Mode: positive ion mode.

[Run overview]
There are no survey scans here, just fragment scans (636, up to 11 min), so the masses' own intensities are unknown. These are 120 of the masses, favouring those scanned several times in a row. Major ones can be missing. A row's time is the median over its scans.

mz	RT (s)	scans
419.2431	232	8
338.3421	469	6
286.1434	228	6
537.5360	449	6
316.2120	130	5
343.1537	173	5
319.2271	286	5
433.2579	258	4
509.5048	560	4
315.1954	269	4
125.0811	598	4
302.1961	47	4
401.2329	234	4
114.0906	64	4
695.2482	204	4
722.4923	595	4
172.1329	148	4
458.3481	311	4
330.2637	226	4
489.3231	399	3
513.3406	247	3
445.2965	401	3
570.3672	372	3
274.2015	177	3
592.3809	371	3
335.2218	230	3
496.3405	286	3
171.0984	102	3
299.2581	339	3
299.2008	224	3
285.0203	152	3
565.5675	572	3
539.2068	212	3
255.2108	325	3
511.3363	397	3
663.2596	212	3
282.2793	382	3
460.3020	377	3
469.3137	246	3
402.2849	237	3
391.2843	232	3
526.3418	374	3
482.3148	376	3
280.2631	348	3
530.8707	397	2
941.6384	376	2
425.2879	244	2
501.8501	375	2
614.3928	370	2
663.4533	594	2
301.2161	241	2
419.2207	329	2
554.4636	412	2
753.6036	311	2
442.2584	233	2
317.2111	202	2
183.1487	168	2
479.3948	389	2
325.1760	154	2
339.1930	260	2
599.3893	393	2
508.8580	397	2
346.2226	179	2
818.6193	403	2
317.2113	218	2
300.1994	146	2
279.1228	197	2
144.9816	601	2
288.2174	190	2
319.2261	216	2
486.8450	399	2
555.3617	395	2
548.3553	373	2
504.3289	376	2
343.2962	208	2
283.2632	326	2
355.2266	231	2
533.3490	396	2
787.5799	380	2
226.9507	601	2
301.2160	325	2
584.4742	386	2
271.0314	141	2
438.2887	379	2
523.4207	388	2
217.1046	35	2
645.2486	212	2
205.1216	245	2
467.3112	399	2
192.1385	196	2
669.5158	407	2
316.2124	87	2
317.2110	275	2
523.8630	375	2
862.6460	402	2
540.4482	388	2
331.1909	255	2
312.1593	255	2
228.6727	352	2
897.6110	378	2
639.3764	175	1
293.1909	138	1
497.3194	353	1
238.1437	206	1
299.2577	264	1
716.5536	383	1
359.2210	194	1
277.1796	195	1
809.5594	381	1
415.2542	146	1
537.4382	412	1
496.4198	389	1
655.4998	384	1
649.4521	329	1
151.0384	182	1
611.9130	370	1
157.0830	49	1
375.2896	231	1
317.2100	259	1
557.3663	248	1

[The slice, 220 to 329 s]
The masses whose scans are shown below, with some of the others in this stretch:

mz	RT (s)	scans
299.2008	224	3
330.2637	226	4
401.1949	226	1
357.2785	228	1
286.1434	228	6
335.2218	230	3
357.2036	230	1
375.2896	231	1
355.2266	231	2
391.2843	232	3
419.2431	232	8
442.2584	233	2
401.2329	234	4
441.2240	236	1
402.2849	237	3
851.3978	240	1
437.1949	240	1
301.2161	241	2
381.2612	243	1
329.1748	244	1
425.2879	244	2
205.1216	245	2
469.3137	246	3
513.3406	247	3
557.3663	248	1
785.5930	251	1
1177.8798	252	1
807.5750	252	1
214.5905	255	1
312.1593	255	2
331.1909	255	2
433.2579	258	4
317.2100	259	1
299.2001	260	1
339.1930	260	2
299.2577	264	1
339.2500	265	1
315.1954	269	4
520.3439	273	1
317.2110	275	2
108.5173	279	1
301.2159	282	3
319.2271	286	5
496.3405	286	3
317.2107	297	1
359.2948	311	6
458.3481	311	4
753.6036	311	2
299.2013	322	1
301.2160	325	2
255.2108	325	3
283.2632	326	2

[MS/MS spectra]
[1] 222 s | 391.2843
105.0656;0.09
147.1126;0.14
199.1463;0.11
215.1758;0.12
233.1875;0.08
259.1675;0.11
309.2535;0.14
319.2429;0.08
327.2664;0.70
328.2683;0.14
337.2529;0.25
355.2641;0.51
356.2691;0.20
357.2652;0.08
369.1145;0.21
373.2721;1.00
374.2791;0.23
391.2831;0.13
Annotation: Ion formula C24H39O4+; adduct and structure open. Confidence 1.00. Class: Steroids and steroid derivatives.
Assigned peaks: 374.2791 C24H38O3+• | 373.2721 C24H37O3+ (loss of H2O) | 355.2641 C24H35O2+ (loss of 2 H2O) | 337.2529 C24H33O+ (loss of 3 H2O) | 327.2664 C23H35O+ (loss of CH2O2 + H2O) | 319.2429 C24H31+ | 259.1675 C17H23O2+ (loss of C7H16O2)

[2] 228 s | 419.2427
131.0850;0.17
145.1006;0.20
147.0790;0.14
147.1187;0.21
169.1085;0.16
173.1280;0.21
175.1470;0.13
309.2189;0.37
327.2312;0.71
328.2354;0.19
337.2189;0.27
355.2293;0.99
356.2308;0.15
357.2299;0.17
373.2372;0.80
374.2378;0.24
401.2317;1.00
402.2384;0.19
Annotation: C24H35O6+; most likely C24H34O6 as [M+H]+. No structure assigned. Confidence 0.82.
Ranked candidates for C24H34O6 [M+H]+: 35% CC(C)C1=CC23CCC4C(C)(C(=O)O)CCCC4(C)C2CC1C(C(=O)O)C3C(=O)O | 7% CC(C)C1=CC23CCC4C(C)(C(=O)O)CCCC4(C)C2CC1C(OC=O)C3C(=O)O | 4% CC(C)C12C=C3C(CC4C(C)(C(=O)O)CCCC4(C)C3CC1)C(C(=O)O)C2C(=O)O | 4% CC(C)C1=CC23CCC4C(C)(C(=O)O)CCCC4(C)C2CC1C(OC=O)C3OC=O | 50% none of these
Assigned peaks: 402.2384 C24H34O5+• | 401.2317 C24H33O5+ (loss of H2O) | 373.2372 C23H33O4+ (loss of CH2O2) | 327.2312 C22H31O2+ (loss of C2H4O4) | 309.2189 C22H29O+ (loss of C2H6O5) | 175.1470 C13H19+ | 145.1006 C11H13+ | 131.0850 C10H11+

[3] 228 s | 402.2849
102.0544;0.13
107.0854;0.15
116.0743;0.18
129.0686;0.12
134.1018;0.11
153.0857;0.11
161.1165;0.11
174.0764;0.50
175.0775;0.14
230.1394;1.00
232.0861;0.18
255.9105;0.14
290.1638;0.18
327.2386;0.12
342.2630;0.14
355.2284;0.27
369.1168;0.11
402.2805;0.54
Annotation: Mass differences fit C2H4O2 to 342.2630. Fragments with one fitting formula: 107.0854 C8H11+, 102.0544 C4H8NO2+. Tentative formulas, best first: C21H40NO6+ 0.35.

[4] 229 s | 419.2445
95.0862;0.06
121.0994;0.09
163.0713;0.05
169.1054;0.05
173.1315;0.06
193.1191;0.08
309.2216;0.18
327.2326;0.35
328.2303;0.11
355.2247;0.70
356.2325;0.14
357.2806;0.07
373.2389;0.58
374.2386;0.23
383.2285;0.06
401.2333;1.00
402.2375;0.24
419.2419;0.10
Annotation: C24H35O6+; most likely C24H34O6 as [M+H]+. No structure assigned. Confidence 0.82.
Ranked candidates for C24H34O6 [M+H]+: 49% CC(C)C1=CC23CCC4C(C)(C(=O)O)CCCC4(C)C2CC1C(C(=O)O)C3C(=O)O | 17% CC(C)C1=CC23CCC4C(C)(C(=O)O)CCCC4(C)C2CC1C(OC=O)C3C(=O)O | 5% O=C(O)C1(CCCCCc2ccc(CCCCCC3(C(=O)O)CC3)c(O)c2O)CC1 | 29% none of these
Assigned peaks: 419.2419 precursor | 401.2333 C24H33O5+ (loss of H2O) | 373.2389 C23H33O4+ (loss of CH2O2) | 356.2325 C23H32O3+• | 355.2247 C23H31O3+ (loss of CH2O2 + H2O) | 327.2326 C22H31O2+ (loss of C2H4O4) | 309.2216 C22H29O+ (loss of C2H6O5) | 173.1315 C13H17+ | 95.0862 C7H11+

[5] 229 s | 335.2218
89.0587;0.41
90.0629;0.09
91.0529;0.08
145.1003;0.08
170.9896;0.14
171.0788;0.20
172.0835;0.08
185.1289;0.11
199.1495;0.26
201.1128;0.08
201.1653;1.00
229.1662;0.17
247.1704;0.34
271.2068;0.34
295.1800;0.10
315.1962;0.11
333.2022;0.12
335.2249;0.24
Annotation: Ion formula C20H31O4+; adduct and structure open. A better scan would help confirm this.

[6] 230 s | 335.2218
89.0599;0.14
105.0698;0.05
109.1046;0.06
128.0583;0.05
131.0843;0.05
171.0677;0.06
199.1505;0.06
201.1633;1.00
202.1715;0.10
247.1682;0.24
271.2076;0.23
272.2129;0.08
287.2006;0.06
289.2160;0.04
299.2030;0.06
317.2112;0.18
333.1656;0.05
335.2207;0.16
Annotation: C20H31O4+; most likely C20H30O4 as [M+H]+. No structure assigned. Confidence 0.87.
Assigned peaks: 317.2112 C20H29O3+ (loss of H2O) | 289.2160 C19H29O2+ (loss of CH2O2) | 287.2006 C19H27O2+ (loss of CH4O2) | 247.1682 C16H23O2+ (loss of C4H8O2) | 201.1633 C15H21+ (loss of C5H10O4) | 131.0843 C10H11+ | 105.0698 C8H9+

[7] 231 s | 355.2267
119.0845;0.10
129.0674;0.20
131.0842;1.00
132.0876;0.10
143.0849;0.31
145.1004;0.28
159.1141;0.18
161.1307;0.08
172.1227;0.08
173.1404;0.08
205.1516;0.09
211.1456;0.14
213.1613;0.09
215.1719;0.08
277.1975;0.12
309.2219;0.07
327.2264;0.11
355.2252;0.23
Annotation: Ion formula C23H31O3+; adduct and structure open. A better scan would help confirm this.

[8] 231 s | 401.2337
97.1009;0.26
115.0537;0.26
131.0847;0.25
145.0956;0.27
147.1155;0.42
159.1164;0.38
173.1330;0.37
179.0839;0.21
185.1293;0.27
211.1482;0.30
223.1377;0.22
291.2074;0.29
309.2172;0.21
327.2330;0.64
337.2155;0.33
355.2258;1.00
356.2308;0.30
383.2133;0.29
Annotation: Appears at about the same time as scan 2, and together they fit one molecule, C24H34O6, as [M+H]+ there and [M+H-H2O]+ here. So this ion is probably C24H33O5+.

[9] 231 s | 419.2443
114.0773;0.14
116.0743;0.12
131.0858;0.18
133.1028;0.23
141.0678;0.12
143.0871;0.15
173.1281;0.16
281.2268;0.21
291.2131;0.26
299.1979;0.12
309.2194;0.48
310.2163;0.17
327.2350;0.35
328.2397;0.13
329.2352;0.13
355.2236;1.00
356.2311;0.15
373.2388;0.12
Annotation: Ion formula C24H35O6+; adduct and structure open. A better scan would help confirm this.

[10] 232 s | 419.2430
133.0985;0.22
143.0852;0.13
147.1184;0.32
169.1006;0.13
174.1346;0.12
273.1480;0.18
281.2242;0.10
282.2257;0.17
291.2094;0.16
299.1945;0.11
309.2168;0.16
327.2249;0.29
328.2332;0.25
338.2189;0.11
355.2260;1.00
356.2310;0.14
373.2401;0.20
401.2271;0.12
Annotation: Ion formula C24H35O6+; adduct and structure open.

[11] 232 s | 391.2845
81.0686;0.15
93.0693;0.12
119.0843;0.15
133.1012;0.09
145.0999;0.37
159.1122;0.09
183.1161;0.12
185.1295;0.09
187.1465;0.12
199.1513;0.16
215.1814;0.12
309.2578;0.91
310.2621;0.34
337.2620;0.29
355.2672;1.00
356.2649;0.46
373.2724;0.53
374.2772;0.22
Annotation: Ion formula C24H39O4+; adduct and structure open. A better scan would help confirm this.

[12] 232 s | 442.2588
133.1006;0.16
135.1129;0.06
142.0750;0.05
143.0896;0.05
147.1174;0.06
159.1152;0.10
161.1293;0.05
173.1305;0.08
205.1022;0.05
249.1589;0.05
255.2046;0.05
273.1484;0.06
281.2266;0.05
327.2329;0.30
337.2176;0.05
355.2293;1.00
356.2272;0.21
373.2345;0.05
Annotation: Best ion formula, uncertain: C26H36NO5+.

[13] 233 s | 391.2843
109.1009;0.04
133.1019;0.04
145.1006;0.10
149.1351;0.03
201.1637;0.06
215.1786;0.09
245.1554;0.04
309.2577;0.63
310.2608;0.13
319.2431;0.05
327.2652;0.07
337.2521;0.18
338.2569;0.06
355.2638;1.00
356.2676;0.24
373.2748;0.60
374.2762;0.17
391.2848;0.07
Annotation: [M+H]+, C24H38O4, CC(CCC(=O)O)C1CCC2C3CCC4CC(O)CCC4(C)C3CC(=O)C12C, 12-Ketolithocholic acid [level 2] A positional isomer or stereoisomer could give the same spectrum. Belongs to Steroids and steroid derivatives.
Assigned peaks: 391.2848 precursor | 373.2748 C24H37O3+ (loss of H2O) | 355.2638 C24H35O2+ (loss of 2 H2O) | 337.2521 C24H33O+ (loss of 3 H2O) | 319.2431 C24H31+ | 309.2577 C23H33+ | 215.1786 C16H23+ (loss of C8H16O4) | 201.1637 C15H21+ (loss of C9H18O4) | 145.1006 C11H13+

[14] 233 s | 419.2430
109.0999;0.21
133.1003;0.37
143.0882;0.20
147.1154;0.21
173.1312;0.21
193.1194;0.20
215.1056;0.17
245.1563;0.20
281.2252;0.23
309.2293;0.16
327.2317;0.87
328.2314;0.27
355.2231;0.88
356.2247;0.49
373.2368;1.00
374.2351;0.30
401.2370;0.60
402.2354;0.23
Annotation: C24H35O6+; most likely C24H34O6 as [M+H]+. No structure assigned.

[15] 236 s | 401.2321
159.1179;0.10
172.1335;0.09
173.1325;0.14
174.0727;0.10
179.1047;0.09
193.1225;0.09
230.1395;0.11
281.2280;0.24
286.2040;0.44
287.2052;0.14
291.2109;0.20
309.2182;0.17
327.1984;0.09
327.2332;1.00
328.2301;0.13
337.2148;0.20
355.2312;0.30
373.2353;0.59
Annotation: Elutes with scan 2, and together they fit one molecule, C24H34O6, as [M+H]+ there and [M+H-H2O]+ here. That would make the ion C24H33O5+.
Assigned peaks: 373.2353 C23H33O4+ (loss of CO) | 337.2148 C23H29O2+ (loss of CH2O2 + H2O) | 327.2332 C22H31O2+ (loss of C2H2O3) | 291.2109 C22H27+ (loss of C2H6O5) | 281.2280 C21H29+ (loss of C3H4O5) | 193.1225 C12H17O2+ | 173.1325 C13H17+

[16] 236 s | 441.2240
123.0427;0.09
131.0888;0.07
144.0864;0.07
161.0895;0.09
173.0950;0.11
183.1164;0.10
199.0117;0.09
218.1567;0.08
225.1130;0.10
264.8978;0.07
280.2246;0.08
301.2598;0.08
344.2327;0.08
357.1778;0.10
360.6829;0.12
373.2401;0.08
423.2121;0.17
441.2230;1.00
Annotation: Elutes with scan 2, and the two masses fit one molecule, C24H34O6, as [M+H]+ there and [M+Na]+ here. That would make the ion C24H34NaO6+.

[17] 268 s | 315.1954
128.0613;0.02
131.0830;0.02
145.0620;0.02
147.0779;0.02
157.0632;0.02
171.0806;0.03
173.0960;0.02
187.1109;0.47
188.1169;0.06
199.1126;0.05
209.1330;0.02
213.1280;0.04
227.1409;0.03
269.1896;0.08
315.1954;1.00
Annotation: [M+H]+ of 1,4a-dimethyl-9-oxo-7-propan-2-yl-3,4,10,10a-tetrahydro-2H-phenanthrene-1-carboxylic acid (C20H26O3); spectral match. CC(C)c1ccc2c(c1)C(=O)CC1C(C)(C(=O)O)CCCC21C Stereochemistry is not determined. (Prenol lipids).
Assigned peaks: 315.1954 precursor | 269.1896 C19H25O+ (loss of CH2O2) | 213.1280 C15H17O+ (loss of C5H10O2) | 209.1330 C16H17+ (loss of C4H10O3) | 199.1126 C14H15O+ (loss of C6H12O2) | 187.1109 C13H15O+ (loss of C7H12O2) | 173.0960 C12H13O+ (loss of C8H14O2) | 171.0806 C12H11O+ (loss of C8H16O2)

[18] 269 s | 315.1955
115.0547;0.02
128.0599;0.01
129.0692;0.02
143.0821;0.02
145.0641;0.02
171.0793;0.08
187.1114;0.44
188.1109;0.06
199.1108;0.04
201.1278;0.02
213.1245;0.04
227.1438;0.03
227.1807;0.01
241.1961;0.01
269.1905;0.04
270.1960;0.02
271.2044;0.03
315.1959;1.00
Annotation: Tentative: 1,4a-dimethyl-9-oxo-7-propan-2-yl-3,4,10,10a-tetrahydro-2H-phenanthrene-1-carboxylic acid (C20H26O3, [M+H]+), CC(C)c1ccc2c(c1)C(=O)CC1C(C)(C(=O)O)CCCC21C, or a close isomer. Compound class: Lipids and lipid-like molecules / Prenol lipids.
Assigned peaks: 315.1959 precursor | 271.2044 C19H27O+ (loss of CO2) | 269.1905 C19H25O+ (loss of CH2O2) | 241.1961 C18H25+ (loss of C2H2O3) | 227.1807 C17H23+ (loss of C3H4O3) | 227.1438 C16H19O+ (loss of C4H8O2) | 201.1278 C14H17O+ (loss of C6H10O2) | 199.1108 C14H15O+ (loss of C6H12O2) | 187.1114 C13H15O+ (loss of C7H12O2) | 171.0793 C12H11O+ (loss of C8H16O2) | 145.0641 C10H9O+ (loss of C10H18O2)

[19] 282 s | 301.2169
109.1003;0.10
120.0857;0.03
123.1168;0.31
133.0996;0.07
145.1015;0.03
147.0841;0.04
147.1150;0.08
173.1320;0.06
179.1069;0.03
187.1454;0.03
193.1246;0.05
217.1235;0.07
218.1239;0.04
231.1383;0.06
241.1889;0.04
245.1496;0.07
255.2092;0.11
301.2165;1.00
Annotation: Ion formula C20H29O2+; adduct and structure open. Confidence 1.00.
Assigned peaks: 301.2165 precursor | 255.2092 C19H27+ (loss of CH2O2) | 231.1383 C15H19O2+ (loss of C5H10) | 217.1235 C14H17O2+ (loss of C6H12) | 179.1069 C11H15O2+ (loss of C9H14) | 173.1320 C13H17+ (loss of C7H12O2) | 145.1015 C11H13+ (loss of C9H16O2) | 123.1168 C9H15+ (loss of C11H14O2) | 109.1003 C8H13+ (loss of C12H16O2)

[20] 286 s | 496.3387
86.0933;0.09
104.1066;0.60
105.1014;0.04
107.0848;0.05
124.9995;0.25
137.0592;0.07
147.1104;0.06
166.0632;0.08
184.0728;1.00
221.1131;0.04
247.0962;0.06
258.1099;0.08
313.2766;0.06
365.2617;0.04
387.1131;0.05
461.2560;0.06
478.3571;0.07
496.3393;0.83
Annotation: LPC 16:0, C24H50NO7P, [M+H]+; lysophosphatidylcholine by its class-specific fragments. The spectrum gives chain length, not branching or attachment site.
Assigned peaks: 496.3393 precursor | 258.1099 C8H21NO6P+ | 184.0728 C5H15NO4P+ | 166.0632 C5H13NO3P+ | 137.0592 C8H9O2+ | 124.9995 C2H6O4P+ | 107.0848 C8H11+ | 104.1066 C5H14NO+

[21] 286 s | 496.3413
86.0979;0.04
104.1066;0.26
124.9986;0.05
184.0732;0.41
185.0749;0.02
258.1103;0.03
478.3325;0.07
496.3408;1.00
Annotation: [M+H]+ of LPC 16:0, C24H50NO7P (rule-based lipid annotation). Branching and the place of the chain on the backbone are not determined.
Assigned peaks: 496.3408 precursor | 258.1103 C8H21NO6P+ | 184.0732 C5H15NO4P+ | 124.9986 C2H6O4P+ | 104.1066 C5H14NO+

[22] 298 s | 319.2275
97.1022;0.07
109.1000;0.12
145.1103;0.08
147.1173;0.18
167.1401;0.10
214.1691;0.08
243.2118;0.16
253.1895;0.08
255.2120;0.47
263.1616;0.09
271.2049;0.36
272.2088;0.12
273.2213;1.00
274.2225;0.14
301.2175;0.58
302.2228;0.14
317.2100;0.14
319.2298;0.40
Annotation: Ion formula C20H31O3+; adduct and structure open. Confidence 0.99.
Assigned peaks: 319.2298 precursor | 301.2175 C20H29O2+ (loss of H2O) | 273.2213 C19H29O+ (loss of CH2O2) | 271.2049 C19H27O+ (loss of CH4O2) | 255.2120 C19H27+ (loss of CH2O2 + H2O) | 243.2118 C18H27+ (loss of C2H4O3) | 147.1173 C11H15+ (loss of C9H16O3) | 109.1000 C8H13+

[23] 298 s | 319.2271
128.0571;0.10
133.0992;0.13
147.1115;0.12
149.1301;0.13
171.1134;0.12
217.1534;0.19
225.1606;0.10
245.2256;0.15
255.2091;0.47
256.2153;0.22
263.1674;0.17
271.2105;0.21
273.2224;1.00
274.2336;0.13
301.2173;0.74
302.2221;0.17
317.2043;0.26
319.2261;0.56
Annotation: Ion formula C20H31O3+; adduct and structure open. Confidence 1.00.
Assigned peaks: 319.2261 precursor | 301.2173 C20H29O2+ (loss of H2O) | 273.2224 C19H29O+ (loss of CH2O2) | 255.2091 C19H27+ (loss of CH2O2 + H2O) | 245.2256 C18H29+ (loss of C2H2O3)

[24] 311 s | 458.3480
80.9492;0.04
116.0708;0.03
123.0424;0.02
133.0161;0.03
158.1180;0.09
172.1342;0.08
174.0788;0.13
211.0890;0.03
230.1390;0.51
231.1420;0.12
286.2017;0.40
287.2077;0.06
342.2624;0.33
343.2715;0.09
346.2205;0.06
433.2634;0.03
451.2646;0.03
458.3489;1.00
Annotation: Tentative formulas, best first: C25H48NO6+ 0.60. Under C25H48NO6+: fragment formulas: 346.2205 C17H32NO6+, 342.2624 C19H36NO4+, 286.2017 C15H28NO4+, 230.1390 C11H20NO4+, 172.1342 C9H18NO2+, 158.1180 C8H16NO2+, 116.0708 C5H10NO2+.

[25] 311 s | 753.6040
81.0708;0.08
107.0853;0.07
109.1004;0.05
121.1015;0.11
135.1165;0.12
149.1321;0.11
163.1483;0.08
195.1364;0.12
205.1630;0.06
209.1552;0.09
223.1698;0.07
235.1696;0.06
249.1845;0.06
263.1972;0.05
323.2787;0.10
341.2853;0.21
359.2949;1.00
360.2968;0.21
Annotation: Ion formula C48H81O6+; adduct and structure open. Confidence 1.00. Class: Steroids and steroid derivatives.
Assigned peaks: 359.2949 C24H39O2+ | 341.2853 C24H37O+ | 249.1845 C16H25O2+ | 235.1696 C15H23O2+ | 223.1698 C14H23O2+ | 163.1483 C12H19+ | 149.1321 C11H17+ | 135.1165 C10H15+ | 121.1015 C9H13+ | 109.1004 C8H13+ | 107.0853 C8H11+ | 81.0708 C6H9+

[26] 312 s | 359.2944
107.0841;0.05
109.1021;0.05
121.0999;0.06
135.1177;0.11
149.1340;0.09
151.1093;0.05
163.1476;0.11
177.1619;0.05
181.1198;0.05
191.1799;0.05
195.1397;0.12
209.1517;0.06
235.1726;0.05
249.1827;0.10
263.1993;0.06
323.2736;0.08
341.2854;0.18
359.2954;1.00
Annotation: Tentatively Lithocholic acid, CC(CCC(=O)O)C1CCC2C3CCC4CC(O)CCC4(C)C3CCC12C (C24H40O3, [M+H-H2O]+).

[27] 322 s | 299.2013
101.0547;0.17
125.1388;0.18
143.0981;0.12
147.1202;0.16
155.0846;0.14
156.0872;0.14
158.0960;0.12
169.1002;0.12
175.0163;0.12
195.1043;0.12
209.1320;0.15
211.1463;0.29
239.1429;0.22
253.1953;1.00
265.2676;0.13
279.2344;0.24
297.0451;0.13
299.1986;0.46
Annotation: Ion formula C20H27O2+; adduct and structure open. Some main peaks are unassigned, so the spectrum may be mixed.

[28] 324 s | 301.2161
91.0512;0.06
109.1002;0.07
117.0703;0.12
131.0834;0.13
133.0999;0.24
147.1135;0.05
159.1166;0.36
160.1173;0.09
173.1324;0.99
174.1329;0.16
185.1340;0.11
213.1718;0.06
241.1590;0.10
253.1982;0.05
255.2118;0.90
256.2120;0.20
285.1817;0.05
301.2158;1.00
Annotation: Likely dehydroabietic acid, CC(C)c1ccc2c(c1)CCC1C(C)(C(=O)O)CCCC21C or a close isomer (C20H28O2, [M+H]+). Confidence 0.72. Class: Prenol lipids.
Ranked candidates for C20H28O2 [M+H]+: 33% dehydroabietic acid, CC(C)c1ccc2c(c1)CCC1C(C)(C(=O)O)CCCC21C | 67% none of these
Assigned peaks: 301.2158 precursor | 255.2118 C19H27+ (loss of CH2O2) | 241.1590 C17H21O+ (loss of C3H8O) | 173.1324 C13H17+ (loss of C7H12O2) | 159.1166 C12H15+ (loss of C8H14O2) | 133.0999 C10H13+ (loss of C10H16O2) | 117.0703 C9H9+ (loss of C11H20O2) | 109.1002 C8H13+ (loss of C12H16O2)

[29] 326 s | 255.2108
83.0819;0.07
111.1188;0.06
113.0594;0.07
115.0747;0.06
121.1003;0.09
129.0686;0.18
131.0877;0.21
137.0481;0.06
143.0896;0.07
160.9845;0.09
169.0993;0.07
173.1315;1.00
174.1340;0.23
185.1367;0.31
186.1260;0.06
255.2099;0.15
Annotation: Ion formula C19H27+; adduct and structure open. A better scan would help confirm this. Confidence 0.97.
Ranked candidates: 28% 18-Norabieta-8,11,13-trien-4-ol, CC(C)c1ccc2c(c1)CCC1C(C)(O)CCCC21C as [M+H-H2O]+ | 5% CC1=CCCC2(C)c3ccc(C(C)C)cc3CCC12 as [M+H]+ (in silico) | 3% CC1=CCC2(C)c3ccc(C(C)C)cc3CCC2C1 as [M+H]+ | 64% none of these
Assigned peaks: 255.2099 precursor | 173.1315 C13H17+ (loss of C6H10) | 121.1003 C9H13+ (loss of C10H14)

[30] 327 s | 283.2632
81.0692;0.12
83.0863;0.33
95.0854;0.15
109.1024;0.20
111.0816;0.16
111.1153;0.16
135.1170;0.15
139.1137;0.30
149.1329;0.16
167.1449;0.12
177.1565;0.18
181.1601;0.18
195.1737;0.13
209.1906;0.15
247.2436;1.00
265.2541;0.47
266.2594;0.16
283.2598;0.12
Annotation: Ion formula C18H35O2+; adduct and structure open. A better scan would help confirm this.

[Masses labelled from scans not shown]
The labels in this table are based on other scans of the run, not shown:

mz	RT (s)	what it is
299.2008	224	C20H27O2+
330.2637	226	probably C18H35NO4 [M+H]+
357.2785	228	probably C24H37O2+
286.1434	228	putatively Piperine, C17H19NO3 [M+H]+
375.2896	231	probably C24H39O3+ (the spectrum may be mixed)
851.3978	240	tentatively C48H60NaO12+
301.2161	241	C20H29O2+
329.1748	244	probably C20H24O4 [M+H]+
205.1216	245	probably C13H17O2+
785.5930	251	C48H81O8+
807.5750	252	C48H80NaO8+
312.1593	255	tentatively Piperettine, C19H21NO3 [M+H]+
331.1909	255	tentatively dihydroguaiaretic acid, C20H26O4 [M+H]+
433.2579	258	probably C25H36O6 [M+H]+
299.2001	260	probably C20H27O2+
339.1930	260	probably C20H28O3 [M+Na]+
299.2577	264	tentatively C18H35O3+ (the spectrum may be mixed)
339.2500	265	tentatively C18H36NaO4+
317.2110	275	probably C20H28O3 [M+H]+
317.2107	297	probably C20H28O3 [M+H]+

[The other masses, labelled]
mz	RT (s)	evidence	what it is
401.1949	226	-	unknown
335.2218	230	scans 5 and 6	probably C20H30O4 [M+H]+
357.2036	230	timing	probably [M+Na]+ of the molecule that gives 335.2218 (C20H30O4)
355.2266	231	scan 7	probably C23H31O3+
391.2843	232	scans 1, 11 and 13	putatively 12-Ketolithocholic acid, C24H38O4 [M+H]+
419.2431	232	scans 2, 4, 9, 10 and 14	probably C24H34O6 [M+H]+
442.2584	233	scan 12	tentatively C26H36NO5+
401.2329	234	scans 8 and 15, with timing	probably [M+H-H2O]+ of the molecule that gives 419.2431 (C24H34O6)
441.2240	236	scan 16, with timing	probably [M+Na]+ of the molecule that gives 419.2431 (C24H34O6)
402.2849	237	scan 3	unknown
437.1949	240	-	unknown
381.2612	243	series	likely a PEG-type polymer or detergent, one of a series with steps of C2H4O
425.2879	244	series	likely a PEG-type polymer or detergent, one of a series with steps of C2H4O
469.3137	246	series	likely a PEG-type polymer or detergent, one of a series with steps of C2H4O
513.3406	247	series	likely a PEG-type polymer or detergent, one of a series with steps of C2H4O
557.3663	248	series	likely a PEG-type polymer or detergent, one of a series with steps of C2H4O
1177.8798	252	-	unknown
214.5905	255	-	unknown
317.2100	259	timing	probably [M+H]+ of the molecule that gives 339.1930 (C20H28O3)
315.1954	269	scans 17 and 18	putatively 1,4a-dimethyl-9-oxo-7-propan-2-yl-3,4,10,10a-tetrahydro-2H-phenanthrene-1-carboxylic acid, C20H26O3 [M+H]+
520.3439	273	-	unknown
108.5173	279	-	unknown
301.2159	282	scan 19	C20H29O2+
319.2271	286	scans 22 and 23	C20H31O3+
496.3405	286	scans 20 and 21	LPC 16:0, C24H50NO7P [M+H]+
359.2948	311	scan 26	tentatively Lithocholic acid, C24H40O3 [M+H-H2O]+
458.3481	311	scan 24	unknown
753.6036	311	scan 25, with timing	probably [2M+H]+ of the molecule that gives 359.2948 (tentatively Lithocholic acid)
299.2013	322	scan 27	probably C20H27O2+ (the spectrum may be mixed)
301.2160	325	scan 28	likely dehydroabietic acid or an isomer, C20H28O2 [M+H]+
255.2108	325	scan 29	probably C19H27+
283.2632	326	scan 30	probably C18H35O2+

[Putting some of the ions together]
- At 230 s, 2 masses probably come from one molecule, C20H30O4: 335.2218 [M+H]+ and 357.2036 [M+Na]+.
- At 232 s, 3 masses probably come from one molecule, C24H34O6: 419.2431 [M+H]+, 441.2240 [M+Na]+ and 401.2329 [M+H-H2O]+.
- At 260 s, 2 masses probably come from one molecule, C20H28O3: 339.1930 [M+Na]+ and 317.2100 [M+H]+.
- At 311 s, 2 masses probably come from one molecule, tentatively Lithocholic acid (C24H40O3): 359.2948 [M+H-H2O]+ and 753.6036 [2M+H]+.